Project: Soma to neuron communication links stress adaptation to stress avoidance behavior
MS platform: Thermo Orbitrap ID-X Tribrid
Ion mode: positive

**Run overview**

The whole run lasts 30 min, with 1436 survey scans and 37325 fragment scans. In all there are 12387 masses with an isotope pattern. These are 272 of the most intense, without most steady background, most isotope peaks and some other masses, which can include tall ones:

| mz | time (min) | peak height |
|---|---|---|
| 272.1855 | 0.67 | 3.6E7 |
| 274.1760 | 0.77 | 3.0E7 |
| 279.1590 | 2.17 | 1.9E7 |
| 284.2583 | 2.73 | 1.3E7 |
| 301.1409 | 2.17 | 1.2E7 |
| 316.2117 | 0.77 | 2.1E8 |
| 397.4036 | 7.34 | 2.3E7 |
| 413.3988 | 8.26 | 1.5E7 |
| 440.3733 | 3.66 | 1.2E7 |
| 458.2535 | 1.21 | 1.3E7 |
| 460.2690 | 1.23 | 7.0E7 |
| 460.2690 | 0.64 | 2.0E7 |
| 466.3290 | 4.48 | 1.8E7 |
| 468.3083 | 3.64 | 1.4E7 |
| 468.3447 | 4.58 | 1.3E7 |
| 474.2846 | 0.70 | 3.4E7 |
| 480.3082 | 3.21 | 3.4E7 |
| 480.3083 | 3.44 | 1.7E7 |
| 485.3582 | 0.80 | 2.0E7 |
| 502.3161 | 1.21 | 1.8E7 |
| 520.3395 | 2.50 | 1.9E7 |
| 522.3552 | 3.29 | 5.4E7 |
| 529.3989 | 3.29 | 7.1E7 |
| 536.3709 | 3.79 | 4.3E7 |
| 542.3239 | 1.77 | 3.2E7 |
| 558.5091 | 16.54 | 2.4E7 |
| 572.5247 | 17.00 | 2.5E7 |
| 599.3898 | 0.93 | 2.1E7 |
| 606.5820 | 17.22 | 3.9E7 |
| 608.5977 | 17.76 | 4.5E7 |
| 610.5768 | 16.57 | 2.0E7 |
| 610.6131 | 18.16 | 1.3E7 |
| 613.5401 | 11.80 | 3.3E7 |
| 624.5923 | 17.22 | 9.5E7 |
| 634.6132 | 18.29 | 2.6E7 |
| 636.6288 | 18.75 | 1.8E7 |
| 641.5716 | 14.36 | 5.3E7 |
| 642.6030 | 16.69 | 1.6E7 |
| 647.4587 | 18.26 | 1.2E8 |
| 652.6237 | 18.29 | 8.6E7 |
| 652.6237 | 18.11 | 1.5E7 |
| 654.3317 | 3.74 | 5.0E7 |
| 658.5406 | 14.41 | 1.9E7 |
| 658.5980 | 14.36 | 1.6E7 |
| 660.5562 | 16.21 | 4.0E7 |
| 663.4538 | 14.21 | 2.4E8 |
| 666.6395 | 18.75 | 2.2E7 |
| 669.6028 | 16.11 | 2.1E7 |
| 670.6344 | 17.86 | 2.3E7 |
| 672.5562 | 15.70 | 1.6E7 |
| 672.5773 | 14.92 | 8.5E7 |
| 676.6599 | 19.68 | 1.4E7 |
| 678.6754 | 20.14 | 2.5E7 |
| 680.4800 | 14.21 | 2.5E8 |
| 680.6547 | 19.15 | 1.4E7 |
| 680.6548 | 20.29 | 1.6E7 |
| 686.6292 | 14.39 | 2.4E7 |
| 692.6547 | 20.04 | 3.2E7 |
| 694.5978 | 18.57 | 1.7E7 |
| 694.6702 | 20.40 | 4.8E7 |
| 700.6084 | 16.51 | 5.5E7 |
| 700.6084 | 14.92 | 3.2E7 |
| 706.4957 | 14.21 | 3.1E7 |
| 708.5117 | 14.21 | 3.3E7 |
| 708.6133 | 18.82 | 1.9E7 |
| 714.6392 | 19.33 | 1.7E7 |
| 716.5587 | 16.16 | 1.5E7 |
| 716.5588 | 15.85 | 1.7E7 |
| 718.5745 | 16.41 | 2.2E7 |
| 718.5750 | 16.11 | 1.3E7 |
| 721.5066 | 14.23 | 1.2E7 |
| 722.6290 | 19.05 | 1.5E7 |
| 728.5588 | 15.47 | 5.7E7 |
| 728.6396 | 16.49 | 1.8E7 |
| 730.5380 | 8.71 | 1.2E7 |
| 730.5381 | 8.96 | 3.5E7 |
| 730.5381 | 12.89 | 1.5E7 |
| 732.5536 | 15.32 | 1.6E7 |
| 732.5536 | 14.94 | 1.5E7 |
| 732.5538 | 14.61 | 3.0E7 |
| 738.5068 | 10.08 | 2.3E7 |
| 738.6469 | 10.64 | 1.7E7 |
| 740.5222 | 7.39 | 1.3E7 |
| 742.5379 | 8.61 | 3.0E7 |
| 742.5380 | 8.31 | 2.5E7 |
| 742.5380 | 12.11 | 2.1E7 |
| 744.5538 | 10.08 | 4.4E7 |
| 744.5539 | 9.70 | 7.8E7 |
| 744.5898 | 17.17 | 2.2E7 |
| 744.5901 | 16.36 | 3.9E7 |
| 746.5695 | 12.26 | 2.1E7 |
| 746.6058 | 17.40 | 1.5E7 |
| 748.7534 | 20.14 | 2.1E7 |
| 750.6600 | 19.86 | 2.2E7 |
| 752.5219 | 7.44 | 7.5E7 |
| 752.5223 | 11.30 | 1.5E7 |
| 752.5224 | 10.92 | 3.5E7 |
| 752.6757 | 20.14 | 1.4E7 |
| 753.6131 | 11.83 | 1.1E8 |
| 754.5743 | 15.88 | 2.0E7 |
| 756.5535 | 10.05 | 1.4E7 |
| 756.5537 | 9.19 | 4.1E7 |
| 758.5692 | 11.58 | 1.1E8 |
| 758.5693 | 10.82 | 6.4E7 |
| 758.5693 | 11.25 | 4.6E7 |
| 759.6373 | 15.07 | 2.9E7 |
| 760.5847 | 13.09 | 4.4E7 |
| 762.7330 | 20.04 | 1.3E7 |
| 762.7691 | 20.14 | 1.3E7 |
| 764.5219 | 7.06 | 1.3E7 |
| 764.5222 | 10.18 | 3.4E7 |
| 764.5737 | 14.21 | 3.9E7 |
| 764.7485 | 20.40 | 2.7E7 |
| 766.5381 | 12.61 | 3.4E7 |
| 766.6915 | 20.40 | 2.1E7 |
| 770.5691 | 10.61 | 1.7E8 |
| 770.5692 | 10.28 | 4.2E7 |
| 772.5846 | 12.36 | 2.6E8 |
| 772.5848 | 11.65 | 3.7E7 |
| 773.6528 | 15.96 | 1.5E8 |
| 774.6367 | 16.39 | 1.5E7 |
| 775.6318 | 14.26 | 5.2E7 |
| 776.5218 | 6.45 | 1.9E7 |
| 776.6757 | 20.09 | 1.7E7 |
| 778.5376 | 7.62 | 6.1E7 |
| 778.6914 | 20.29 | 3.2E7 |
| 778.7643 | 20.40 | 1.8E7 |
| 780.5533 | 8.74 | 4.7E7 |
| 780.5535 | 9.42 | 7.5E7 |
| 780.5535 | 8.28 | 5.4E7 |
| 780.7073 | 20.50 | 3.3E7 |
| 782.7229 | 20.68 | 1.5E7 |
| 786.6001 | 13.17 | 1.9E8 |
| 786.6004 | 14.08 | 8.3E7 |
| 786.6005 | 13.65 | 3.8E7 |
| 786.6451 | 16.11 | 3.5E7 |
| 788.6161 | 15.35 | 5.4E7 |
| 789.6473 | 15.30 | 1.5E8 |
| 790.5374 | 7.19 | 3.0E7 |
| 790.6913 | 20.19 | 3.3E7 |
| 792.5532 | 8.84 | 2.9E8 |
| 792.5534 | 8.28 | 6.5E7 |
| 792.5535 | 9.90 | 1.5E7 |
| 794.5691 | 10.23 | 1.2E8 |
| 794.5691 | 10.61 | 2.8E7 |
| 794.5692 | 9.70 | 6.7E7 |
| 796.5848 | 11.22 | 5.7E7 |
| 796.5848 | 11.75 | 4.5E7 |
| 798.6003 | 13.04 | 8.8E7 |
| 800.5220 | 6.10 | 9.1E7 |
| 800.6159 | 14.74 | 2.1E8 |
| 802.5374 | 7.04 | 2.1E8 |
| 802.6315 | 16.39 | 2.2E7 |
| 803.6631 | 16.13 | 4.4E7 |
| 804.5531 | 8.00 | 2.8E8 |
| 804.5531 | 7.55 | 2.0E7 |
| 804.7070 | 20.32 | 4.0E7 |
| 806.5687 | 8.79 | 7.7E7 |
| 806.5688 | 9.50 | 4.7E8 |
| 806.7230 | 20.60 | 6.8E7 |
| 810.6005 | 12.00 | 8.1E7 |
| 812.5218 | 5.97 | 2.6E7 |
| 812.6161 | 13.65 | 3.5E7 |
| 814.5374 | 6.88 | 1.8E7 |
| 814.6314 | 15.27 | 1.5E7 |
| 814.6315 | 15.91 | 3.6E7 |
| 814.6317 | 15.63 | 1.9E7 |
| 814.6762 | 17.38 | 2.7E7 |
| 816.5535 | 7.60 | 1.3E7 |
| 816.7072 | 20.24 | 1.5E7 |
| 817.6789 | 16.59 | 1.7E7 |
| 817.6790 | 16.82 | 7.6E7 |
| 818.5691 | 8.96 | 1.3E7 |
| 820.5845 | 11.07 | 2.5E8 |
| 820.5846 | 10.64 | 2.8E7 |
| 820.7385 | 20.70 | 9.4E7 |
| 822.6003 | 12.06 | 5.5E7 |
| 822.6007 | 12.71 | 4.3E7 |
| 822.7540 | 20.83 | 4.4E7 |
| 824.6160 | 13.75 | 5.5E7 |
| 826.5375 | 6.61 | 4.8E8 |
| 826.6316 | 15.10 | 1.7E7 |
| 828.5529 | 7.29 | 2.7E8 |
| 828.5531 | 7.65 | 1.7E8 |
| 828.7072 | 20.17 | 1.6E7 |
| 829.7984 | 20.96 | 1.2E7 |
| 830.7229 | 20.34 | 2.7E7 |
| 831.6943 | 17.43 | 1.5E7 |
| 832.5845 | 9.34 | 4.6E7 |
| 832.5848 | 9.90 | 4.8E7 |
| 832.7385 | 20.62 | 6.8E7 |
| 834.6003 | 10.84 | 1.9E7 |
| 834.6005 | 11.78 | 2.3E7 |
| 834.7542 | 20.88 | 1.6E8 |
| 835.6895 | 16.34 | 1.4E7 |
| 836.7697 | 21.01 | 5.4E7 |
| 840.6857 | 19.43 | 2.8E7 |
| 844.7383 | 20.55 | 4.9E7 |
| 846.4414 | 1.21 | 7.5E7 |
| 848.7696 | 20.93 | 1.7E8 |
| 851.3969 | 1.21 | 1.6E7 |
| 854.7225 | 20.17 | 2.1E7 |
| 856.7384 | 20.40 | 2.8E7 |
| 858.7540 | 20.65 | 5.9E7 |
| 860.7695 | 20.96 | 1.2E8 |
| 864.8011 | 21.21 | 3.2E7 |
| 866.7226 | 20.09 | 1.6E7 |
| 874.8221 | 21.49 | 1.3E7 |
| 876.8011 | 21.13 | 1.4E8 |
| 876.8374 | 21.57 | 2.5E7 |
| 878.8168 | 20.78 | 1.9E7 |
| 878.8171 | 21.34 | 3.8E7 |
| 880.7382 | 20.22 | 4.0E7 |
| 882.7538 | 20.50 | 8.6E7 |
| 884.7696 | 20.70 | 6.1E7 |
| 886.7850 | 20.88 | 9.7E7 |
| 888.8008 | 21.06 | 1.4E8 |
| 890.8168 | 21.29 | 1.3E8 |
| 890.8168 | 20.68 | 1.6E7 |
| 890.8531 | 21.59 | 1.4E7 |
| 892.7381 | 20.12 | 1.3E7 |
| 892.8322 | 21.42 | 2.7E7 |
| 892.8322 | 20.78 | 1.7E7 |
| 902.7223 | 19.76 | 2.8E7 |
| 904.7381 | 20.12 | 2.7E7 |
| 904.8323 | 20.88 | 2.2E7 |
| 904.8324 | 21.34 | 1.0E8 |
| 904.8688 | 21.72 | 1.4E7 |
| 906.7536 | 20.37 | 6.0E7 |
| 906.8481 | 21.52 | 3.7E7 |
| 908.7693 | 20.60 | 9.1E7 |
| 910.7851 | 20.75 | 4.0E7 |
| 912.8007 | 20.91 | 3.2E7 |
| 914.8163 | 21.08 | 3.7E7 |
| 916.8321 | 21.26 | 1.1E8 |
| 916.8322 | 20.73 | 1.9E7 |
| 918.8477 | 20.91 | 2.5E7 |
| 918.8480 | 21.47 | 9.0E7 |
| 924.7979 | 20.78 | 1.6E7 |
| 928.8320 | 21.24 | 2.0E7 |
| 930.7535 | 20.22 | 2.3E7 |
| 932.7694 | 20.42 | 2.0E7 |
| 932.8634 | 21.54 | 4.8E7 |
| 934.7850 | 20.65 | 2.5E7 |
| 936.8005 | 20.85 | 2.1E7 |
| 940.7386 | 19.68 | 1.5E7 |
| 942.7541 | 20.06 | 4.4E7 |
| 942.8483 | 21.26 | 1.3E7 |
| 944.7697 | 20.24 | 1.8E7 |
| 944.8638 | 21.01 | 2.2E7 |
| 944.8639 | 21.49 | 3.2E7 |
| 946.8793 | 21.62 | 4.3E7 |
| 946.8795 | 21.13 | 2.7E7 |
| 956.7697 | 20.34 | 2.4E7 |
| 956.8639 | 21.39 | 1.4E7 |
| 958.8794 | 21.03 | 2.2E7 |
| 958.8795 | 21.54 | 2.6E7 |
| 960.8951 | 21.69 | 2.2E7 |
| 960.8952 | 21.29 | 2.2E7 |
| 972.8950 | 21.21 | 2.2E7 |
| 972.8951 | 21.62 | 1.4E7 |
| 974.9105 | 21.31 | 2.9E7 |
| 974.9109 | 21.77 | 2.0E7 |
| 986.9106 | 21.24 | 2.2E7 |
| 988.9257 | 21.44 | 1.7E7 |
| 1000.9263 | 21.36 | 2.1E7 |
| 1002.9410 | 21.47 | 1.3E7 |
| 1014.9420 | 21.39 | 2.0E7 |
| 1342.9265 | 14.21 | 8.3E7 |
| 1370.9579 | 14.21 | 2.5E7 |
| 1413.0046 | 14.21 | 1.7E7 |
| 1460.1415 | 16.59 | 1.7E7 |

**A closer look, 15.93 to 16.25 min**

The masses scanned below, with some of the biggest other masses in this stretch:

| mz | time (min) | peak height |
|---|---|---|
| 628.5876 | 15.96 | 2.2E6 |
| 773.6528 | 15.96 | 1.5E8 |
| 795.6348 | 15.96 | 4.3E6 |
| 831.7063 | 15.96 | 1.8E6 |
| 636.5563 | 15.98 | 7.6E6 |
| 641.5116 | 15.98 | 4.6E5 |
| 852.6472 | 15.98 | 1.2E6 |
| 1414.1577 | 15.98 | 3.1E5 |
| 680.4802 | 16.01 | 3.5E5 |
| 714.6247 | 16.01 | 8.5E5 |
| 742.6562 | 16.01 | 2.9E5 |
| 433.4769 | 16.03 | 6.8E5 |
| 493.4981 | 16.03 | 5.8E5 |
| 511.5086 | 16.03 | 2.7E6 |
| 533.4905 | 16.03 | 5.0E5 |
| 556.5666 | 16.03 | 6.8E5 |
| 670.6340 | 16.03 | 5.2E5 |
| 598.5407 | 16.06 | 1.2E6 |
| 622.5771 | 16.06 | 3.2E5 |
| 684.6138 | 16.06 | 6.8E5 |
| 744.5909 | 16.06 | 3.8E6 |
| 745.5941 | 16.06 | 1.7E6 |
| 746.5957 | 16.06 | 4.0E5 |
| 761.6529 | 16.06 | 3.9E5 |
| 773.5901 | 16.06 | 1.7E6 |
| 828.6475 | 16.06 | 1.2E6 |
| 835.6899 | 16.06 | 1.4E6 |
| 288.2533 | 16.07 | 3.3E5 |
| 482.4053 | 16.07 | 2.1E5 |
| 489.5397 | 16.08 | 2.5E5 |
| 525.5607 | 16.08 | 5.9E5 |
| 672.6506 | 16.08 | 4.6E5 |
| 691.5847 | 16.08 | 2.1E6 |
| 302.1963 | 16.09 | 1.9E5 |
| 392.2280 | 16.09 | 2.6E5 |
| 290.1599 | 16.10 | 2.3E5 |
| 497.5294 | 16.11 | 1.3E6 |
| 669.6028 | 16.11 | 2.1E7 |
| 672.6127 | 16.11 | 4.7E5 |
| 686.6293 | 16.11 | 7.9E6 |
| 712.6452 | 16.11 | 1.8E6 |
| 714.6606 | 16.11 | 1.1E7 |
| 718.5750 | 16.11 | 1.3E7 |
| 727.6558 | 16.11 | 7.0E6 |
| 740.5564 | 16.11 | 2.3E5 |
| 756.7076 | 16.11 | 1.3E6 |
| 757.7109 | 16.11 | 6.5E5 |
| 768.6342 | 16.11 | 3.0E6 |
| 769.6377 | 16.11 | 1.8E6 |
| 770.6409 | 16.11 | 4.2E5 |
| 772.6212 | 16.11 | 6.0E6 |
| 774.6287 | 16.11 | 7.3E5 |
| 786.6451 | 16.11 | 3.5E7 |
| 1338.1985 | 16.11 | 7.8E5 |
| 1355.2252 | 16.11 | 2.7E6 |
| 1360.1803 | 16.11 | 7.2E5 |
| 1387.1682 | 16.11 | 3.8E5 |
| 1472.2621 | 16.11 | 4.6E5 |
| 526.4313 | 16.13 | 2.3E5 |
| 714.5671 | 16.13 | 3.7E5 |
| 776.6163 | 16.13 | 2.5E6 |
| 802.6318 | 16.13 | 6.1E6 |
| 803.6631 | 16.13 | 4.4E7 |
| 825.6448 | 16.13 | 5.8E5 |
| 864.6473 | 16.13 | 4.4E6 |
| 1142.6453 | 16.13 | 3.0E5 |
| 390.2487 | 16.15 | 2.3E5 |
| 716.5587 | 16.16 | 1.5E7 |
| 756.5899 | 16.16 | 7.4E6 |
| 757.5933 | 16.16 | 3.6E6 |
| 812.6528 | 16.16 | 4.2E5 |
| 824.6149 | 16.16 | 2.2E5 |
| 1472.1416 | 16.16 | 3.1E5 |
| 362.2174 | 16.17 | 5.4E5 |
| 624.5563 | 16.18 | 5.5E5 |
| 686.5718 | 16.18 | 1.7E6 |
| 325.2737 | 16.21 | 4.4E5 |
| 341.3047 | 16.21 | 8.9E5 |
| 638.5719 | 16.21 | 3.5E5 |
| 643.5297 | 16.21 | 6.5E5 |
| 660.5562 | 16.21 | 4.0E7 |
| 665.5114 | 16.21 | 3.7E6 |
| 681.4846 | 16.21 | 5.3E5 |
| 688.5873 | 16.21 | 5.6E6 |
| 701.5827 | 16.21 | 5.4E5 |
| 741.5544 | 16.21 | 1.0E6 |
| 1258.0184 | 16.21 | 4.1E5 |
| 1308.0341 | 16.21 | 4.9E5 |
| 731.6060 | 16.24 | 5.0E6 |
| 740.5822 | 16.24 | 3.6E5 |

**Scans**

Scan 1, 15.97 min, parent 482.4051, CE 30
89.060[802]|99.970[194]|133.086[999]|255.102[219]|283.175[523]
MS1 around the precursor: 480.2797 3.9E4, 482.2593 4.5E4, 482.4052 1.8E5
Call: Ion C25H56NO7+, likely [M+NH4]+ of C25H52O7; structure open. Confidence 0.84. Class: Organooxygen compounds. A better scan would help confirm this.
Assigned peaks:
- 283.175 = C12H27O7+
Structure candidates for C25H52O7 [M+NH4]+, most likely first:
- CCCCCCCCCCCCCOCCOCCOCCOCCOCCOCCO (22%)
- CCCCCCCCCCCC(C)OCCOCCOCCOCCOCCOCCO (in silico) (6%)
- none of these (72%)

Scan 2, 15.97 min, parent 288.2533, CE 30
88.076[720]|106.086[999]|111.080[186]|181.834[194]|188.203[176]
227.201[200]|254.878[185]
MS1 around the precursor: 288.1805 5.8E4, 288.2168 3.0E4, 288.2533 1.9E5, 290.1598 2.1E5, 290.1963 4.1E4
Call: [M+H]+ of C16H33NO3: Lauryl diethanolamide, CCCCCCCCCCCC(=O)N(CCO)CCO, or an isomer much like it. Confidence 0.96. Class: Fatty Acyls.
Assigned peaks:
- 227.201 = C14H27O2+
- 111.080 = C7H11O+
- 106.086 = C4H12NO2+
- 88.076 = C4H10NO+
Structure candidates for C16H33NO3 [M+H]+, most likely first:
- Lauryl diethanolamide, CCCCCCCCCCCC(=O)N(CCO)CCO (15%)
- none of these (85%)

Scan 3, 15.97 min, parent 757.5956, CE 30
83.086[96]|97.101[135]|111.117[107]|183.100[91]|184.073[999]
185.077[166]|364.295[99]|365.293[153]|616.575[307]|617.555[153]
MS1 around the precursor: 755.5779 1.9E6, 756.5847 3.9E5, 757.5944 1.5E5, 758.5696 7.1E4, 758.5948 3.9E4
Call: Best ion formula, uncertain: C43H83NO7P+. What was isolated is the M+1 isotope of that ion. Confidence 0.81.

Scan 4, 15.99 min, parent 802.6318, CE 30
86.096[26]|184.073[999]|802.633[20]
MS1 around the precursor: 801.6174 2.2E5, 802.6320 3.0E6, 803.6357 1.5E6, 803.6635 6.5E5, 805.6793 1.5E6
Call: [M+H]+ of PC 37:1, C45H88NO8P. Confidence 1.00.
Assigned peaks:
- 802.633 = precursor
- 184.073 = C5H15NO4P+

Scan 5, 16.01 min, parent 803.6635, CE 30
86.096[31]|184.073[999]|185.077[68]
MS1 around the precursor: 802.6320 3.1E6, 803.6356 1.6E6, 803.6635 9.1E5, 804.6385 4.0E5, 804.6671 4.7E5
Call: Best ion formula, uncertain: C45H92N2O7P+. Confidence 0.72. The spectrum may be mixed.
Assigned peaks:
- 184.073 = C5H15NO4P+

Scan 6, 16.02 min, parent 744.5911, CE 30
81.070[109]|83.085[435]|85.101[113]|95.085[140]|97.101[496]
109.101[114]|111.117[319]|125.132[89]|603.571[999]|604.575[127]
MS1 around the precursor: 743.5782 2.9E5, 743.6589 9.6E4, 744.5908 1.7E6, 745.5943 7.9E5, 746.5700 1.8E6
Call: Composition C42H83NO7P+; not identified further. Confidence 1.00. Class: Glycerophospholipids.
Assigned peaks:
- 603.571 = C40H75O3+
- 125.132 = C9H17+
- 111.117 = C8H15+
- 109.101 = C8H13+
- 97.101 = C7H13+
- 95.085 = C7H11+
- 85.101 = C6H13+
- 83.085 = C6H11+
- 81.070 = C6H9+

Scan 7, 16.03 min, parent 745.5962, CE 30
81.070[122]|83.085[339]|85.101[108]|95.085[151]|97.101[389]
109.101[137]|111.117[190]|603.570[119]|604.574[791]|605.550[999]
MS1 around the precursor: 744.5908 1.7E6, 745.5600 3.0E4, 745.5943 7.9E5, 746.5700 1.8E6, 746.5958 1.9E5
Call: Best ion formula, uncertain: C42H83NO7P+. What was isolated is the M+1 isotope of that ion. Confidence 0.83.

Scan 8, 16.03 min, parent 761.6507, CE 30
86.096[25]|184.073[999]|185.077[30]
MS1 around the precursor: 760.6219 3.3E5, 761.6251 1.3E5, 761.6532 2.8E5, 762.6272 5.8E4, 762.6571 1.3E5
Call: Fragments are those of a sphingomyelin. Mass fits SM 38:0;O2, C43H89N2O6P, as [M+H]+.
Assigned peaks:
- 184.073 = C5H15NO4P+

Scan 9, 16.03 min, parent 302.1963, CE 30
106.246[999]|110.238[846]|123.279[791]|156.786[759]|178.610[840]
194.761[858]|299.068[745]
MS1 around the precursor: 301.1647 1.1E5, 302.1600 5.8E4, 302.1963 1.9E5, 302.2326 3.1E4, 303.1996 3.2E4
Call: Best ion formula, uncertain: C15H28NO5+. A better scan would help confirm this. Some main peaks are unassigned, so the spectrum may be mixed.

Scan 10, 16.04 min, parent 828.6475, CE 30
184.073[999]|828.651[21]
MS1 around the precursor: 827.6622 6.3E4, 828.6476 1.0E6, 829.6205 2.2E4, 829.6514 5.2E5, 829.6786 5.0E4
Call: Best ion formula, uncertain: C47H91NO8P+.
Assigned peaks:
- 828.651 = precursor
- 184.073 = C5H15NO4P+

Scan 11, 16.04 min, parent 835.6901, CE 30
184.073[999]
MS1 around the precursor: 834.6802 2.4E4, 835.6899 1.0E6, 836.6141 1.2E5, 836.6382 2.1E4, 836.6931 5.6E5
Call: Composition C46H96N2O8P+; not identified further. Confidence 0.99. Class: Glycerophospholipids.
Assigned peaks:
- 184.073 = C5H15NO4P+

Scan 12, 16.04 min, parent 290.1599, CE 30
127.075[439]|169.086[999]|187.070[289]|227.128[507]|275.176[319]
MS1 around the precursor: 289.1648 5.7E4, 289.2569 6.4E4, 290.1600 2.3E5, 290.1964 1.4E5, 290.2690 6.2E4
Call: Best ion formula, uncertain: C13H24NO6+. Confidence 0.53.
Assigned peaks:
- 227.128 = C12H19O4+
- 169.086 = C9H13O3+
- 127.075 = C7H11O2+
Structure candidates for C13H23NO6 [M+H]+, most likely first:
- diethyl 2-[(2S)-4-methyl-1-nitropentan-2-yl]propanedioate, CCOC(=O)C(C(=O)OCC)C(CC(C)C)C[N+](=O)[O-] (18%)
- none of these (82%)

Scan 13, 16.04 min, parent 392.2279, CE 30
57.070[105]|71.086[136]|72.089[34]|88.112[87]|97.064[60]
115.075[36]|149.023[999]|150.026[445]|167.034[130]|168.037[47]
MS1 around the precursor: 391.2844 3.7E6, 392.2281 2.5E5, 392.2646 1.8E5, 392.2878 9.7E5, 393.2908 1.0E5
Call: Best ion formula, uncertain: C18H34NO8+. The call may need more than this one scan. Confidence 0.73. The spectrum may be mixed.
Assigned peaks:
- 167.034 = C8H7O4+
- 149.023 = C8H5O3+
- 97.064 = C6H9O+
- 71.086 = C5H11+
- 57.070 = C4H9+

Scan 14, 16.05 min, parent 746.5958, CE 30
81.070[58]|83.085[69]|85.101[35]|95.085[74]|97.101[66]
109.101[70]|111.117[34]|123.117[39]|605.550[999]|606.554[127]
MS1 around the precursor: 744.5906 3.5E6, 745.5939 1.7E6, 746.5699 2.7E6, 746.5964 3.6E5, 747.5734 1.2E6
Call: Low-mass fragments fit 109.101 C8H13+, 97.101 C7H13+, 95.085 C7H11+, 83.085 C6H11+, 81.070 C6H9+. No formula scored well. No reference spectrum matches. The spectrum may be mixed.

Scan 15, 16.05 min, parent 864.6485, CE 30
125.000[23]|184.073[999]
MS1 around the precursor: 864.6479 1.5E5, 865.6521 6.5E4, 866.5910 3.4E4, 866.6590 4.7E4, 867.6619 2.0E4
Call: Ion C50H91NO8P+, likely [M+H]+ of C50H90NO8P; structure open. Confidence 0.72. Class: Glycerophospholipids.
Assigned peaks:
- 184.073 = C5H15NO4P+

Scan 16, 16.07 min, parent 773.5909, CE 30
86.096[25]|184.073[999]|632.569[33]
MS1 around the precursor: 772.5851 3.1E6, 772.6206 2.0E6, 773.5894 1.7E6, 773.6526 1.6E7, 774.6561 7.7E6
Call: Best ion formula, uncertain: C43H83NO8P+. The spectrum may be mixed.

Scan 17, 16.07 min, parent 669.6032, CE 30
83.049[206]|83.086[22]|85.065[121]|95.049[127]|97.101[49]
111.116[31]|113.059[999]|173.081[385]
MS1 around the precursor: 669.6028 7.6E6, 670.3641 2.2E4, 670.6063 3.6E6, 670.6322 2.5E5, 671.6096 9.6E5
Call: Ion C41H81O6+, likely [M+H]+ of C41H80O6; structure open. Confidence 0.78.
Assigned peaks:
- 173.081 = C8H13O4+
- 113.059 = C6H9O2+
- 97.101 = C7H13+
- 95.049 = C6H7O+
- 85.065 = C5H9O+
- 83.049 = C5H7O+

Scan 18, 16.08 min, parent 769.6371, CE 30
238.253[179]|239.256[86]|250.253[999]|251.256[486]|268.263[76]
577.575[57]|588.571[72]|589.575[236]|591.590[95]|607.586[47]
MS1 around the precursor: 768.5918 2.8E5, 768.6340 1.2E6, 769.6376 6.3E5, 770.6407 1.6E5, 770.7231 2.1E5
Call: [M+H]+ of HexCer 39:2;O2, C45H85NO8. What was isolated is the M+1 isotope of that ion. Confidence 0.92.

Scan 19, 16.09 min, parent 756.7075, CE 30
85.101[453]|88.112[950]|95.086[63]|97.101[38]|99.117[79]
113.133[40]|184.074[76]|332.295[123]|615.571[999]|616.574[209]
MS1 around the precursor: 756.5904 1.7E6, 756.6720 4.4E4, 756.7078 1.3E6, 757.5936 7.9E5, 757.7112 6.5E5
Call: Formula candidates: C46H94NO6+ 0.72. If C46H94NO6+: fragment formulas: 332.295 C22H38NO+, 113.133 C8H17+, 99.117 C7H15+, 95.086 C7H11+, 85.101 C6H13+. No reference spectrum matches. The spectrum may be mixed.

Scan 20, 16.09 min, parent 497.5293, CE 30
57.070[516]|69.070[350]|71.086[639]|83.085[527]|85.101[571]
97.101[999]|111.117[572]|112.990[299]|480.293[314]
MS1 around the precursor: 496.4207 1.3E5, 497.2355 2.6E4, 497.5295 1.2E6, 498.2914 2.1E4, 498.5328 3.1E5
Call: Best ion formula, uncertain: C33H69O2+. Confidence 0.64.
Assigned peaks:
- 111.117 = C8H15+
- 97.101 = C7H13+
- 85.101 = C6H13+
- 83.085 = C6H11+
- 71.086 = C5H11+
- 69.070 = C5H9+
- 57.070 = C4H9+
Structure candidates for C33H68O2 [M+H]+, most likely first:
- tritriacontane-1,33-diol, OCCCCCCCCCCCCCCCCCCCCCCCCCCCCCCCCCO (9%)
- CCCCCCCCCCCCCCCC(O)CCCCCCCCCCCCCCCCCO (in silico) (5%)
- none of these (86%)

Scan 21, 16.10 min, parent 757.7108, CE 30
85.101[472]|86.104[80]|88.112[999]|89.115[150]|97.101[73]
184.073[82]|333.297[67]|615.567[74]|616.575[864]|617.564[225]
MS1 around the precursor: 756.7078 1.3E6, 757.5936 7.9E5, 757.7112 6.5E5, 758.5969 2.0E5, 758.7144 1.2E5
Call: Low-mass fragments fit 97.101 C7H13+, 88.112 C5H14N+, 85.101 C6H13+. No formula scored well. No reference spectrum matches. The spectrum may be mixed.

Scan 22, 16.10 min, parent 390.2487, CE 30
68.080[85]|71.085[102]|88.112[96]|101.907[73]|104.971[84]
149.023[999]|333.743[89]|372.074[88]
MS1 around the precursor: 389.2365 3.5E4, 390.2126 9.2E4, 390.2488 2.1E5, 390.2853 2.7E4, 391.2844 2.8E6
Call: Low-mass fragments fit 88.112 C5H14N+, 71.085 C5H11+. No formula scored well. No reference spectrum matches.

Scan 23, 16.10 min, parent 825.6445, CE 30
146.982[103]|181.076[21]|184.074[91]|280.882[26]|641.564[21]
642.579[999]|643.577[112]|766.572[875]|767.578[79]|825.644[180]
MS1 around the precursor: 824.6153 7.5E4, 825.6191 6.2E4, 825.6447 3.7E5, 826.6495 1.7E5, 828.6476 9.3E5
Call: [M+Na]+ of SM 40:1;O3, C45H91N2O7P. Confidence 0.97.
Assigned peaks:
- 825.644 = precursor
- 766.572 = C42H82NNaO7P+
- 642.579 = C40H77NNaO3+
- 146.982 = C2H5NaO4P+

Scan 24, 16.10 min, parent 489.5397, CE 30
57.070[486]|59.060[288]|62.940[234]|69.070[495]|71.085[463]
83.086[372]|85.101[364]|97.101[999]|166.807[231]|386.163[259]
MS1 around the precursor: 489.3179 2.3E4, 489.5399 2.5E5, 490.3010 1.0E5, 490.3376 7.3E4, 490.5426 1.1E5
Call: Formula candidates: C35H69+ 0.79. If C35H69+: fragment formulas: 97.101 C7H13+, 85.101 C6H13+, 83.086 C6H11+, 71.085 C5H11+, 69.070 C5H9+, 57.070 C4H9+. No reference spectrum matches.

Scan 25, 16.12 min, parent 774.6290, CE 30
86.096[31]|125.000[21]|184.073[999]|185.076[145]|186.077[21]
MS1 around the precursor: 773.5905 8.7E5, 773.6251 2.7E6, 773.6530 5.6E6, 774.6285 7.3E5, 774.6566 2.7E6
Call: Probably PC O-36:2, C44H86NO7P, as [M+H]+. What was isolated is the M+2 isotope of that ion. Confidence 0.75. The spectrum may be mixed.

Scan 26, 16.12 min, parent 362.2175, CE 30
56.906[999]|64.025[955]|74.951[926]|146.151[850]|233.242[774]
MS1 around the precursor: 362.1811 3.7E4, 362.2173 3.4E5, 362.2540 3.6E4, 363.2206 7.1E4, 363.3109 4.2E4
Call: Best ion formula, uncertain: C17H32NO7+. A better scan would help confirm this. Some main peaks are unassigned, so the spectrum may be mixed.

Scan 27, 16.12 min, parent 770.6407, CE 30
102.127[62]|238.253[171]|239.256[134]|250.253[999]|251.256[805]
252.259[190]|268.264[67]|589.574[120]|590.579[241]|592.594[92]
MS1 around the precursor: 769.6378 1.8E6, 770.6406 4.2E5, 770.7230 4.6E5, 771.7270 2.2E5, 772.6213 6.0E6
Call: Probably HexCer 39:2;O2, C45H85NO8, as [M+H]+. What was isolated is the M+2 isotope of that ion. Confidence 0.77. The spectrum may be mixed.

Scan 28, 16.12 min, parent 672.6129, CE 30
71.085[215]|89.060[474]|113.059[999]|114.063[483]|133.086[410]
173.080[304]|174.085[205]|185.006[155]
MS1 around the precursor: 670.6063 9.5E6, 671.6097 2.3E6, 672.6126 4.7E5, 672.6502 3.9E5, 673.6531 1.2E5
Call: Low-mass fragments fit 133.086 C6H13O3+, 113.059 C6H9O2+, 89.060 C4H9O2+, 71.085 C5H11+. No formula scored well. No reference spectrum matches. The spectrum may be mixed.

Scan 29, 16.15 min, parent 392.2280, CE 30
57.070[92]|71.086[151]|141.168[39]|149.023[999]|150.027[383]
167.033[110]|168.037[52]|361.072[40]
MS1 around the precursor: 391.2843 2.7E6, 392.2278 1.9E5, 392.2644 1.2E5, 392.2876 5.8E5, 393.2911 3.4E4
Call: Best ion formula, uncertain: C18H34NO8+. The call may need more than this one scan. Confidence 0.73. The spectrum may be mixed.
Assigned peaks:
- 167.033 = C8H7O4+
- 149.023 = C8H5O3+
- 71.086 = C5H11+
- 57.070 = C4H9+

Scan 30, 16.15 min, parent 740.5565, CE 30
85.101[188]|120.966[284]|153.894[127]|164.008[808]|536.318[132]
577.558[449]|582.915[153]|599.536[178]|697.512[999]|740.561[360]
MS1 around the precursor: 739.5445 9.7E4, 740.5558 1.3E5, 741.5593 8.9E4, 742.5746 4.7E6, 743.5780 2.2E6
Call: Ion C40H80NNaO7P+, likely [M+Na]+ of C40H80NO7P; structure open. Confidence 0.76. Class: Glycerophospholipids.
Assigned peaks:
- 740.561 = precursor
- 697.512 = C38H75NaO7P+
- 599.536 = C38H72NaO3+
- 164.008 = C2H8NNaO4P+
- 85.101 = C6H13+

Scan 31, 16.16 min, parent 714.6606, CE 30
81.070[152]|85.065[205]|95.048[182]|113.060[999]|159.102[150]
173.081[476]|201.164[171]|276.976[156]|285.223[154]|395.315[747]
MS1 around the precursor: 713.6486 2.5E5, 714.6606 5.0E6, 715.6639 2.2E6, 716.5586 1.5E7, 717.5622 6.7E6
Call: Low-mass fragments fit 113.060 C6H9O2+, 85.065 C5H9O+, 81.070 C6H9+. No formula scored well. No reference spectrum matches.

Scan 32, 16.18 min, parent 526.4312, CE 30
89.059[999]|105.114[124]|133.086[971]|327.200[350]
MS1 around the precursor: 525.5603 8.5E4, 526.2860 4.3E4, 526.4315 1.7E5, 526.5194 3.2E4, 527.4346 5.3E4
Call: Ion C27H60NO8+, likely [M+NH4]+ of C27H56O8; structure open. Confidence 0.98. Class: Organooxygen compounds.
Assigned peaks:
- 327.200 = C14H31O8+

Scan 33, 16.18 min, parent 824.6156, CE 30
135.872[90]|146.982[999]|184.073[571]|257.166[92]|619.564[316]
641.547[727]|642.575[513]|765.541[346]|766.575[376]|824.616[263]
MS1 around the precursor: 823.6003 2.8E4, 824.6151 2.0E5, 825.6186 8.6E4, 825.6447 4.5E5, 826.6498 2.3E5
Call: Comes out with scan 4, and together they fit one molecule, C45H88NO8P, as [M+H]+ there and [M+Na]+ here. Probably PC 37:1, C45H88NO8P, as [M+Na]+. Confidence 0.75.
Assigned peaks:
- 824.616 = precursor
- 765.541 = C42H79NaO8P+
- 641.547 = C40H74NaO4+
- 146.982 = C2H5NaO4P+

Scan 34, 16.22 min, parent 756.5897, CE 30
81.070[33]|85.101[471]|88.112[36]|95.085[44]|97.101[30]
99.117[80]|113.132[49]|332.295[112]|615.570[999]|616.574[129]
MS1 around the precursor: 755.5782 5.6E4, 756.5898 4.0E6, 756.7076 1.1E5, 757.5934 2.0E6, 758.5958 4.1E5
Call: Ion C43H83NO7P+, likely [M+H]+ of C43H82NO7P; structure open. Confidence 0.99. Class: Glycerophospholipids.
Assigned peaks:
- 615.570 = C41H75O3+
- 332.295 = C22H38NO+
- 113.132 = C8H17+
- 99.117 = C7H15+
- 95.085 = C7H11+
- 85.101 = C6H13+

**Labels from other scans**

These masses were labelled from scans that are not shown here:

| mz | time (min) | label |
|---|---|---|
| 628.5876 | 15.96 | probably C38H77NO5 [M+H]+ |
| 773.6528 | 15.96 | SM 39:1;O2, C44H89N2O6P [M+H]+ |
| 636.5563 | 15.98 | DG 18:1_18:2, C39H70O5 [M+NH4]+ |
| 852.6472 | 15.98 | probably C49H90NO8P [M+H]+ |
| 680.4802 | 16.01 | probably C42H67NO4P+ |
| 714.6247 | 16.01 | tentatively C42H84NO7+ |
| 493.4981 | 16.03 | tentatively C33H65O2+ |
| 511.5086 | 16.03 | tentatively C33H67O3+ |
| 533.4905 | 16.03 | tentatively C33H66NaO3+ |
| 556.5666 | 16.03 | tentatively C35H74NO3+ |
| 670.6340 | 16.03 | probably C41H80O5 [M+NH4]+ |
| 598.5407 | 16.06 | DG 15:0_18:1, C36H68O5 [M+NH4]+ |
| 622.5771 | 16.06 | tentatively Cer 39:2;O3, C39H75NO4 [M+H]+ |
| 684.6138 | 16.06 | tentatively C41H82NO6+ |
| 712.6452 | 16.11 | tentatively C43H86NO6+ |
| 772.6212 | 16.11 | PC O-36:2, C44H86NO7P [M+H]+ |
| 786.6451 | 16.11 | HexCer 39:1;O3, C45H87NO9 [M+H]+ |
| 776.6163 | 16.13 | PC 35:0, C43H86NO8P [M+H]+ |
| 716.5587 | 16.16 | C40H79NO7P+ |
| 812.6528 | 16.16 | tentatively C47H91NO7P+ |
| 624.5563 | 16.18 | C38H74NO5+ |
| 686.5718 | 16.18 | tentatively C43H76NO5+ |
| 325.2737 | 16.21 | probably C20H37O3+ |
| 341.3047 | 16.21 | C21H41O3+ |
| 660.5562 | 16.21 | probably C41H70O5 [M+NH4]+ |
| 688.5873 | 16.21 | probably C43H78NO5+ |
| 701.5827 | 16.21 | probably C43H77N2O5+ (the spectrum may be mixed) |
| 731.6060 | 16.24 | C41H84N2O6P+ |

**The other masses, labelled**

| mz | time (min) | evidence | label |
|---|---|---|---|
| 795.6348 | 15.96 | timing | probably [M+Na]+ of the molecule that gives 773.6528 (SM 39:1;O2) |
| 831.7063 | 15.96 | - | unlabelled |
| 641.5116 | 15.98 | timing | probably [M+Na]+ of the molecule that gives 636.5563 (DG 18:1_18:2) |
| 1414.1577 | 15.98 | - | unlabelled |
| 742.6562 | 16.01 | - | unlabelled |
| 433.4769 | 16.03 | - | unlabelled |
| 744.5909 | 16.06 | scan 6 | C42H83NO7P+ |
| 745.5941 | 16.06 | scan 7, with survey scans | probably an isotope peak of 744.5909 |
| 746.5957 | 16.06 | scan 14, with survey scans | probably an isotope peak of 744.5909 |
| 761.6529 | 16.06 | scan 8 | SM 38:0;O2, C43H89N2O6P [M+H]+ |
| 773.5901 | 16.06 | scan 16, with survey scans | probably an isotope peak of 772.5857 |
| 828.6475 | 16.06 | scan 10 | tentatively C47H91NO8P+ |
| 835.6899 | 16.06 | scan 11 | C46H96N2O8P+ |
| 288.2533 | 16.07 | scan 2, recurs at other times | Lauryl diethanolamide or an isomer, C16H33NO3 [M+H]+, usually a lab contaminant (perhaps background, or a peak's tail) |
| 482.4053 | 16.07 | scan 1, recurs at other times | probably C25H52O7 [M+NH4]+ (perhaps background, or a peak's tail) |
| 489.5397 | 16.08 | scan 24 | unlabelled |
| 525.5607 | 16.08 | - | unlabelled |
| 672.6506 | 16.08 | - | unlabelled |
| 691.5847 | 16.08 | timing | probably [M+Na]+ of the molecule that gives 669.6028 (C41H80O6) |
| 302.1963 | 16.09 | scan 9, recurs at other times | tentatively C15H28NO5+ (the spectrum may be mixed) (perhaps background, or a peak's tail) |
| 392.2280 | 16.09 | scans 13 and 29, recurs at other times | tentatively C18H34NO8+ (the spectrum may be mixed) (perhaps background, or a peak's tail) |
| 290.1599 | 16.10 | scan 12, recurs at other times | tentatively C13H24NO6+ (perhaps background, or a peak's tail) |
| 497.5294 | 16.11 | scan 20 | tentatively C33H69O2+ |
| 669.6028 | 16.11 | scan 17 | probably C41H80O6 [M+H]+ |
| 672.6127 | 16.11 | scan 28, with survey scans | probably an isotope peak of 669.6028 |
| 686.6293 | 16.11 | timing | probably [M+NH4]+ of the molecule that gives 669.6028 (C41H80O6) |
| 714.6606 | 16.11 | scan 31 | unlabelled |
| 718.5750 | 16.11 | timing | probably [M+H]+ of the molecule that gives 740.5564 (C40H80NO7P) |
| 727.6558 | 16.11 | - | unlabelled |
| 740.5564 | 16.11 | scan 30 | probably C40H80NO7P [M+Na]+ |
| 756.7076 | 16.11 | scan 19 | unlabelled |
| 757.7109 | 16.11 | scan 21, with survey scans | probably an isotope peak of 756.7076 |
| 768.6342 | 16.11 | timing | probably [M+H-H2O]+ of the molecule that gives 786.6451 (HexCer 39:1;O3) |
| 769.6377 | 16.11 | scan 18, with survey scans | probably an isotope peak of 768.6342 |
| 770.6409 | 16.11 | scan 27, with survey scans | probably an isotope peak of 768.6342 |
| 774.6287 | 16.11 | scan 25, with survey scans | probably an isotope peak of 772.6212 |
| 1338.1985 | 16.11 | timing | probably [2M+H]+ of the molecule that gives 669.6028 (C41H80O6) |
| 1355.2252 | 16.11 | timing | probably [2M+NH4]+ of the molecule that gives 669.6028 (C41H80O6) |
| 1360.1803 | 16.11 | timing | probably [2M+Na]+ of the molecule that gives 669.6028 (C41H80O6) |
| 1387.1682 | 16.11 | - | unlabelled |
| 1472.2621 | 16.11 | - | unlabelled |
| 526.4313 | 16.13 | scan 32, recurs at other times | probably C27H56O8 [M+NH4]+ (perhaps background, or a peak's tail) |
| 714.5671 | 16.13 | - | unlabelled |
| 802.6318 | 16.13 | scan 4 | PC 37:1, C45H88NO8P [M+H]+ |
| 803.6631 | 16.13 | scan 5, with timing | probably [M+H]+ of the molecule that gives 825.6448 (SM 40:1;O3) |
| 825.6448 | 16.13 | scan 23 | SM 40:1;O3, C45H91N2O7P [M+Na]+ |
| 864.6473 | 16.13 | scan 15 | probably C50H90NO8P [M+H]+ |
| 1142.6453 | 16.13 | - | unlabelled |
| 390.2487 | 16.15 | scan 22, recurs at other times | unlabelled (perhaps background, or a peak's tail) |
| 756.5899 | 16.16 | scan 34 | probably C43H82NO7P [M+H]+ |
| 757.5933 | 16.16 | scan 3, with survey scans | probably an isotope peak of 756.5899 |
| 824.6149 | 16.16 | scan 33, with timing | probably [M+Na]+ of the molecule that gives 802.6318 (PC 37:1) |
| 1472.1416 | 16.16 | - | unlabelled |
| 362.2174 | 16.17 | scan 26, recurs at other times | tentatively C17H32NO7+ (the spectrum may be mixed) (perhaps background, or a peak's tail) |
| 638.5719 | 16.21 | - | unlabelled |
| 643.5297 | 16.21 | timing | probably [M+H]+ of the molecule that gives 660.5562 (C41H70O5) |
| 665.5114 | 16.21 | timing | probably [M+Na]+ of the molecule that gives 660.5562 (C41H70O5) |
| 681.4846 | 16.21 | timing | probably [M+K]+ of the molecule that gives 660.5562 (C41H70O5) |
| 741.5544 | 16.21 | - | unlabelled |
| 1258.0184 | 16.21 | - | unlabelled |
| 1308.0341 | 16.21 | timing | probably [2M+Na]+ of the molecule that gives 660.5562 (C41H70O5) |
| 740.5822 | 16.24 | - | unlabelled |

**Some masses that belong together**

- At 15.96 min, 2 masses probably come from one molecule, SM 39:1;O2 (C44H89N2O6P): 773.6528 [M+H]+ and 795.6348 [M+Na]+.
- At 15.98 min, 2 masses probably come from one molecule, DG 18:1_18:2 (C39H70O5): 636.5563 [M+NH4]+ and 641.5116 [M+Na]+.
- At 16.11 min, 2 masses probably come from one molecule, HexCer 39:1;O3 (C45H87NO9): 786.6451 [M+H]+ and 768.6342 [M+H-H2O]+.
- At 16.11 min, 6 masses probably come from one molecule, C41H80O6: 669.6028 [M+H]+, 691.5847 [M+Na]+, 686.6293 [M+NH4]+, 1338.1985 [2M+H]+, 1360.1803 [2M+Na]+ and 1355.2252 [2M+NH4]+.
- At 16.11 min, 2 masses probably come from one molecule, C40H80NO7P: 740.5564 [M+Na]+ and 718.5750 [M+H]+.
- At 16.13 min, 2 masses probably come from one molecule, PC 37:1 (C45H88NO8P): 802.6318 [M+H]+ and 824.6149 [M+Na]+.
- At 16.13 min, 2 masses probably come from one molecule, SM 40:1;O3 (C45H91N2O7P): 825.6448 [M+Na]+ and 803.6631 [M+H]+.
- At 16.21 min, 5 masses probably come from one molecule, C41H70O5: 660.5562 [M+NH4]+, 643.5297 [M+H]+, 665.5114 [M+Na]+, 681.4846 [M+K]+ and 1308.0341 [2M+Na]+.